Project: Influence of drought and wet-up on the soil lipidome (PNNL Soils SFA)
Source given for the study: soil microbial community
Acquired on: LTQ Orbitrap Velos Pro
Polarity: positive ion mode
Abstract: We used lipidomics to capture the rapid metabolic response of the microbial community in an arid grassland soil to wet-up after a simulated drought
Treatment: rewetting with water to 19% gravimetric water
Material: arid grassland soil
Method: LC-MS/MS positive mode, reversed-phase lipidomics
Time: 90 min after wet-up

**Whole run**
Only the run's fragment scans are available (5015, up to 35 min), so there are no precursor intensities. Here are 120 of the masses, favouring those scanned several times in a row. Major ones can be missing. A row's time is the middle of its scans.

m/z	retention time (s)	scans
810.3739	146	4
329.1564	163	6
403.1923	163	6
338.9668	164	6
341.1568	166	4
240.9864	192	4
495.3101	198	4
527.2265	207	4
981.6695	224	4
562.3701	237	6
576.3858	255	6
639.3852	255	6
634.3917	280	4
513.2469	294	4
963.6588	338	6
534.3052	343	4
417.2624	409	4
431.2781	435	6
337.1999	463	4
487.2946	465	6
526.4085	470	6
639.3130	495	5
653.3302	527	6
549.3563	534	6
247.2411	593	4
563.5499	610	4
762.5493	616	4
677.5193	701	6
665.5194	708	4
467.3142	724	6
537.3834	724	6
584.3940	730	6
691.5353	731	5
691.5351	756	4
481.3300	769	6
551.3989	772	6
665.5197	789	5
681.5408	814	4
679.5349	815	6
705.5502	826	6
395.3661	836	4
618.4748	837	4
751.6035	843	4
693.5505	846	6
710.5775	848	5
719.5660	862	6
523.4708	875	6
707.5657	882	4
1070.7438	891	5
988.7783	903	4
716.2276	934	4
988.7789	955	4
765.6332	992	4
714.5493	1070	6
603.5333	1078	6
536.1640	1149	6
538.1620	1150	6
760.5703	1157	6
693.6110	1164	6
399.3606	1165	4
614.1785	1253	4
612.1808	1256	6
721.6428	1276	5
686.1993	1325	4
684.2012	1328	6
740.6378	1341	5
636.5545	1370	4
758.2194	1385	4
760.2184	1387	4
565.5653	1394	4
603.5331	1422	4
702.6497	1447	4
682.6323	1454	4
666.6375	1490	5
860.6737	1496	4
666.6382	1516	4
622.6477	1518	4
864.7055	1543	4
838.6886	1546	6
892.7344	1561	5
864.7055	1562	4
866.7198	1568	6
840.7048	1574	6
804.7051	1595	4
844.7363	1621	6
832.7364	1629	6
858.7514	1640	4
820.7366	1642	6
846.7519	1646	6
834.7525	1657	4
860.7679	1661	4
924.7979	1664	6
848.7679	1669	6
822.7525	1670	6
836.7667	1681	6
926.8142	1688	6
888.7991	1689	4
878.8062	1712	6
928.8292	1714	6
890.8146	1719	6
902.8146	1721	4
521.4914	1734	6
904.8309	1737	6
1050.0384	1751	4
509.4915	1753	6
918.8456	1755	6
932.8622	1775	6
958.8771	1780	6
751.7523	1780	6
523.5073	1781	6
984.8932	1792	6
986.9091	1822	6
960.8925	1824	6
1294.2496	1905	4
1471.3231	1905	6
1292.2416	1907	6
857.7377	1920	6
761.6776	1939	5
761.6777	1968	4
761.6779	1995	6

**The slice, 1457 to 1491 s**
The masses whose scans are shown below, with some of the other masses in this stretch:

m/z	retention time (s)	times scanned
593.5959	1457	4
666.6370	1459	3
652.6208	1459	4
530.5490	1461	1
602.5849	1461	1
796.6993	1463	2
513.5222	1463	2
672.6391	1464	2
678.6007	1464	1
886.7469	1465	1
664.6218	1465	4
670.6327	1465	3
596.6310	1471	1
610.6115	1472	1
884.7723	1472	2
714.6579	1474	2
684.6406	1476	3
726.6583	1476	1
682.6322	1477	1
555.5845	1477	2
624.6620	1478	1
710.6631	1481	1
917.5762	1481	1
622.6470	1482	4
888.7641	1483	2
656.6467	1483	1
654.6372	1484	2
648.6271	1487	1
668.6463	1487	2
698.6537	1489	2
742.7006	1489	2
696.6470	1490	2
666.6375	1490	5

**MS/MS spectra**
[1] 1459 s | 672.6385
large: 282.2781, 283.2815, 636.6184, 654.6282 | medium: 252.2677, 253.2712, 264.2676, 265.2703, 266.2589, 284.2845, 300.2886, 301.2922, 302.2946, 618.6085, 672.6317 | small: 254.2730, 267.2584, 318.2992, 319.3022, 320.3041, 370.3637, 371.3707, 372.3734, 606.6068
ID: Ion formula probably C41H84NO5+. What was isolated is the M+2 isotope of that ion.

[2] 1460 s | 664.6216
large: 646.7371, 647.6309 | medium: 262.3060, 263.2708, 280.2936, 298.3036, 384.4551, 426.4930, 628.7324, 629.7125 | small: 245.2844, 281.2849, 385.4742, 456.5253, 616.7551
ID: Composition C42H82NO4+; not identified further. This scan alone may not settle the call. Some main peaks are unassigned, so the spectrum may be mixed.

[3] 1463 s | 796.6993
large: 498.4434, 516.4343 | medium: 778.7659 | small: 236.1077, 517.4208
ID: Composition C48H94NO7+; not identified further. This scan alone may not settle the call.

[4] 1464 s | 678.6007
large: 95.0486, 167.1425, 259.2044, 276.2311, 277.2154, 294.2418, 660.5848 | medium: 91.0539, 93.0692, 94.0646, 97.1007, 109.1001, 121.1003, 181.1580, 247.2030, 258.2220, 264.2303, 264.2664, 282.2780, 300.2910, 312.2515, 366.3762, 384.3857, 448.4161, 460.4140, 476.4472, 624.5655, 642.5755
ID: C42H80NO5+; most likely C42H79NO5 as [M+H]+. No structure assigned. Estimated probability 0.77.
Peak formulas, by exact mass:
91.0539: C7H7+
93.0692: C7H9+
94.0646: C6H8N+
95.0486: C6H7O+
97.1007: C7H13+
109.1001: C8H13+
121.1003: C9H13+
167.1425: C11H19O+
181.1580: C12H21O+
258.2220: C18H28N+
259.2044: C18H27O+
264.2303: C17H30NO+
276.2311: C18H30NO+
277.2154: C18H29O2+
282.2780: C18H36NO+
294.2418: C18H32NO2+
312.2515: C18H34NO3+
460.4140: C30H54NO2+

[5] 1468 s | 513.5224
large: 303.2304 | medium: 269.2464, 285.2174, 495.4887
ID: Composition C33H69O3+; not identified further. This scan alone may not settle the call. Some main peaks are unassigned, so the spectrum may be mixed.

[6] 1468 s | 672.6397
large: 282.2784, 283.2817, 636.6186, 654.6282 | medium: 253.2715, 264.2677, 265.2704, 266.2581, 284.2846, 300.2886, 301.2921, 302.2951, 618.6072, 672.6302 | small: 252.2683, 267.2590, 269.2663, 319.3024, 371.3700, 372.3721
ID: Ion formula probably C41H84NO5+. What was isolated is the M+2 isotope of that ion.

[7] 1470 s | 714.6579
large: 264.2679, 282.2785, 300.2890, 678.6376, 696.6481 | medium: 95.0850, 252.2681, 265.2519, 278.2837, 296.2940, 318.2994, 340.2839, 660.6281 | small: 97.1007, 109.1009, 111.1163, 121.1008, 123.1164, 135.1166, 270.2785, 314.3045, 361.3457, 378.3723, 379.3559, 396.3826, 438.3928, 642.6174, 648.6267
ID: A weak lead: Cer 43:0;O5, C43H87NO6, [M+H]+. Estimated probability 0.59.
Peak formulas, by exact mass:
95.0850: C7H11+
97.1007: C7H13+
109.1009: C8H13+
252.2681: C17H34N+
264.2679: C18H34N+
265.2519: C18H33O+
278.2837: C19H36N+
282.2785: C18H36NO+
296.2940: C19H38NO+
300.2890: C18H38NO2+
314.3045: C19H40NO2+
318.2994: C18H40NO3+
340.2839: C20H38NO3+
378.3723: C25H48NO+
642.6174: C43H80NO2+
660.6281: C43H82NO3+ (loss of 3 H2O)
678.6376: C43H84NO4+ (loss of 2 H2O)
696.6481: C43H86NO5+ (loss of H2O)

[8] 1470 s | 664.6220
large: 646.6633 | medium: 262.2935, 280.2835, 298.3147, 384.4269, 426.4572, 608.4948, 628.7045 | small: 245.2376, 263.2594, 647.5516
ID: Composition C42H82NO4+; not identified further. This scan alone may not settle the call. Some main peaks are unassigned, so the spectrum may be mixed.

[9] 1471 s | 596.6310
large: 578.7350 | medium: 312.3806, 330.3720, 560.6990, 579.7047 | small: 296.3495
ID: Reads as inorganic or metal-containing ion. This scan alone may not settle the call. Estimated probability 0.78.

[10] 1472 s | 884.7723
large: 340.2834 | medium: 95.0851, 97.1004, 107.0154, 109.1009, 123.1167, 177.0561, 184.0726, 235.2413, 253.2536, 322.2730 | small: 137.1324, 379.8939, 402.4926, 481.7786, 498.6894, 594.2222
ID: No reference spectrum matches. No formula scored well. Low-mass fragments fit 123.1167 C9H15+, 109.1009 C8H13+, 97.1004 C7H13+, 95.0851 C7H11+.

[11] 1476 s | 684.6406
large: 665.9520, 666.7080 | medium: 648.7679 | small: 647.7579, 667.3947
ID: Reads as inorganic or metal-containing ion. Estimated probability 0.65.

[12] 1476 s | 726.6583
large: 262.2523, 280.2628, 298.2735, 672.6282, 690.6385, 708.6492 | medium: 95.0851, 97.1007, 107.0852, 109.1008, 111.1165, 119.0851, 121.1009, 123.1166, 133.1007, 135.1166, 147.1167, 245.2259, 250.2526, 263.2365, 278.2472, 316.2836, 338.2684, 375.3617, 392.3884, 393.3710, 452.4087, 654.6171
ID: A weak lead: Cer 44:1;O5, C44H87NO6, [M+H]+. Estimated probability 0.69.
Peak formulas, by exact mass:
95.0851: C7H11+
97.1007: C7H13+
107.0852: C8H11+
109.1008: C8H13+
111.1165: C8H15+
119.0851: C9H11+
121.1009: C9H13+
123.1166: C9H15+
133.1007: C10H13+
135.1166: C10H15+
147.1167: C11H15+
245.2259: C18H29+
250.2526: C17H32N+
262.2523: C18H32N+
263.2365: C18H31O+
278.2472: C18H32NO+
280.2628: C18H34NO+
298.2735: C18H36NO2+
316.2836: C18H38NO3+
338.2684: C20H36NO3+
375.3617: C26H47O+
392.3884: C26H50NO+
393.3710: C26H49O2+
452.4087: C28H54NO3+
654.6171: C44H80NO2+
672.6282: C44H82NO3+ (loss of 3 H2O)
690.6385: C44H84NO4+ (loss of 2 H2O)
708.6492: C44H86NO5+ (loss of H2O)

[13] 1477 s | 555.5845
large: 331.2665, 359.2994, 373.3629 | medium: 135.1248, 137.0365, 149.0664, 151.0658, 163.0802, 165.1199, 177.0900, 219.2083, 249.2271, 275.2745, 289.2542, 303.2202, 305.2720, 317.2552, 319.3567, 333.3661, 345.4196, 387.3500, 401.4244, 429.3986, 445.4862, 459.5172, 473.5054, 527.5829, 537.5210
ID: Composition C40H75+; not identified further. This scan alone may not settle the call. Some main peaks are unassigned, so the spectrum may be mixed.

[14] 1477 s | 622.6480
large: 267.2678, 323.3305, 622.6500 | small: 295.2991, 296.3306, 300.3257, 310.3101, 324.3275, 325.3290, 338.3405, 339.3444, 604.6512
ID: Ion formula probably C41H84NO2+. Estimated probability 0.86.
Peak formulas, by exact mass:
267.2678: C18H35O+
295.2991: C20H39O+
323.3305: C22H43O+
622.6500: C41H84NO2+ (precursor)

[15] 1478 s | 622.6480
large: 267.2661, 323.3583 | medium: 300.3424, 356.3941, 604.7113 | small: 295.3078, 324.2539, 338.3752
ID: Ion formula probably C41H84NO2+. This scan alone may not settle the call.

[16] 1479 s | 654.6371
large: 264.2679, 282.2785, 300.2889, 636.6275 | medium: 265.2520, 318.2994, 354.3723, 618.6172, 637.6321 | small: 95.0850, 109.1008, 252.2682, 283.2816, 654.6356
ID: Probably Cer 41:0;O3, C41H83NO4, as [M+H]+. Estimated probability 0.78.
Peak formulas, by exact mass:
252.2682: C17H34N+
264.2679: C18H34N+
265.2520: C18H33O+
282.2785: C18H36NO+
300.2889: C18H38NO2+
318.2994: C18H40NO3+
354.3723: C23H48NO+
618.6172: C41H80NO2+ (loss of 2 H2O)
636.6275: C41H82NO3+ (loss of H2O)
654.6356: C41H84NO4+ (precursor)

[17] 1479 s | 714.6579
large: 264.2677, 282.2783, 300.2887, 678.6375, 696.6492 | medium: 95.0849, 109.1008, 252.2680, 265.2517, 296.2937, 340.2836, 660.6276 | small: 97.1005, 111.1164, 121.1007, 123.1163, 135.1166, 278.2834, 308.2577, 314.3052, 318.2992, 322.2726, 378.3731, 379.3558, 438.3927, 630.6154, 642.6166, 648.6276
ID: A weak lead: Cer 43:0;O5, C43H87NO6, [M+H]+. Estimated probability 0.59.
Peak formulas, by exact mass:
95.0849: C7H11+
97.1005: C7H13+
109.1008: C8H13+
252.2680: C17H34N+
264.2677: C18H34N+
265.2517: C18H33O+
278.2834: C19H36N+
282.2783: C18H36NO+
296.2937: C19H38NO+
300.2887: C18H38NO2+
318.2992: C18H40NO3+
340.2836: C20H38NO3+
642.6166: C43H80NO2+
660.6276: C43H82NO3+ (loss of 3 H2O)
678.6375: C43H84NO4+ (loss of 2 H2O)
696.6492: C43H86NO5+ (loss of H2O)

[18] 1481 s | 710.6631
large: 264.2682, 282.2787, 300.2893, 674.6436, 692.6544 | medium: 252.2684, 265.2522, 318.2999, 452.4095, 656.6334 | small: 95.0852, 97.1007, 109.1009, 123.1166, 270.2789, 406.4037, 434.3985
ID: A weak lead: Cer 44:1;O4, C44H87NO5, [M+H]+. Estimated probability 0.58.
Peak formulas, by exact mass:
252.2684: C17H34N+
264.2682: C18H34N+
265.2522: C18H33O+
282.2787: C18H36NO+
300.2893: C18H38NO2+
318.2999: C18H40NO3+
452.4095: C28H54NO3+
656.6334: C44H82NO2+ (loss of 3 H2O)
674.6436: C44H84NO3+ (loss of 2 H2O)
692.6544: C44H86NO4+ (loss of H2O)

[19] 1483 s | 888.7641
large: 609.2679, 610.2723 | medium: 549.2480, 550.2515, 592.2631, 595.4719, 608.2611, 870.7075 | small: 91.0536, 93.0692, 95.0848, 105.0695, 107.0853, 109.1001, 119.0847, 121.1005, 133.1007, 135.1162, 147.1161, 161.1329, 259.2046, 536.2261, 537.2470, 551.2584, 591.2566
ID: Ion formula probably C55H102NO7+. Some main peaks are unassigned, so the spectrum may be mixed.

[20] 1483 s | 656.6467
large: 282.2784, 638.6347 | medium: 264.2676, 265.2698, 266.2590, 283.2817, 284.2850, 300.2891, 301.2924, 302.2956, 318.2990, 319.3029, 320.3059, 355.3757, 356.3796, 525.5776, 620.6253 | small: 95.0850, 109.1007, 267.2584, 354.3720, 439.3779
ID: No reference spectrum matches. No formula scored well. Precursor loses H2O to 638.6347, 2 H2O to 620.6253.

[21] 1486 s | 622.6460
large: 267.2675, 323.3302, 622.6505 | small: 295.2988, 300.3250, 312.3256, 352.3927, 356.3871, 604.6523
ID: Ion formula probably C41H84NO2+. Estimated probability 0.86.
Peak formulas, by exact mass:
267.2675: C18H35O+
295.2988: C20H39O+
312.3256: C20H42NO+
323.3302: C22H43O+
622.6505: C41H84NO2+ (precursor)

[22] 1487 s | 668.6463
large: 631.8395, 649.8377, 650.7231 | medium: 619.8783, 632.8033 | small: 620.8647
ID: Reads as inorganic or metal-containing ion. Estimated probability 0.65.

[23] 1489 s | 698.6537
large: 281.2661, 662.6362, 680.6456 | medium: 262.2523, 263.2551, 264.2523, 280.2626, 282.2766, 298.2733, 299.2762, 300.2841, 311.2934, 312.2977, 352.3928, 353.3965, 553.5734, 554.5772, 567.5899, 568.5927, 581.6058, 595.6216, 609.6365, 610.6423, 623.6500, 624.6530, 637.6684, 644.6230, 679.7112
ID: Ion formula probably C43H86NO5+. What was isolated is the M+2 isotope of that ion.

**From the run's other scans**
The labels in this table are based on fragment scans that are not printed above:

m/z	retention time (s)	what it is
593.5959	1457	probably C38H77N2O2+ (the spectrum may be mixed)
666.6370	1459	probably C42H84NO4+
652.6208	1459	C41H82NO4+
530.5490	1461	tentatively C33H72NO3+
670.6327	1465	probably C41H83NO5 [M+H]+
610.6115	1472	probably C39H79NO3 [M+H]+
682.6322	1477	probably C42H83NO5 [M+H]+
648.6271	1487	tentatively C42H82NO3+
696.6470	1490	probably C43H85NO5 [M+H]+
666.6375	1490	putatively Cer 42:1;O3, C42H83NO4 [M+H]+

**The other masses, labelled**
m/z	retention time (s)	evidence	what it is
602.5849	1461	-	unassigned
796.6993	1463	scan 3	probably C48H94NO7+
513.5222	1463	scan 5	probably C33H69O3+ (the spectrum may be mixed)
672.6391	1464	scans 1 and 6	perhaps an isotope peak of C41H84NO5+
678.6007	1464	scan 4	probably C42H79NO5 [M+H]+
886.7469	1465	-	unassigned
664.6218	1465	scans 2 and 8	probably C42H82NO4+ (the spectrum may be mixed)
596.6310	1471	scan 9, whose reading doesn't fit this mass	unassigned
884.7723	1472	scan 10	unassigned
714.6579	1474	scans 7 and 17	tentatively Cer 43:0;O5, C43H87NO6 [M+H]+
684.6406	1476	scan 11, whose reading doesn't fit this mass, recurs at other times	unassigned (perhaps background, or a peak's tail)
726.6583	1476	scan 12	tentatively Cer 44:1;O5, C44H87NO6 [M+H]+
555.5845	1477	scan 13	probably C40H75+ (the spectrum may be mixed)
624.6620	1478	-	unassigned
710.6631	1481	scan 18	tentatively Cer 44:1;O4, C44H87NO5 [M+H]+
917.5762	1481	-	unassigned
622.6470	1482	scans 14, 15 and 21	tentatively C41H84NO2+
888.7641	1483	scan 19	tentatively C55H102NO7+ (the spectrum may be mixed)
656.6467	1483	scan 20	unassigned
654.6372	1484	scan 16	likely Cer 41:0;O3, C41H83NO4 [M+H]+
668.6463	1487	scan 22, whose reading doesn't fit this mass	unassigned
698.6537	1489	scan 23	perhaps an isotope peak of C43H86NO5+
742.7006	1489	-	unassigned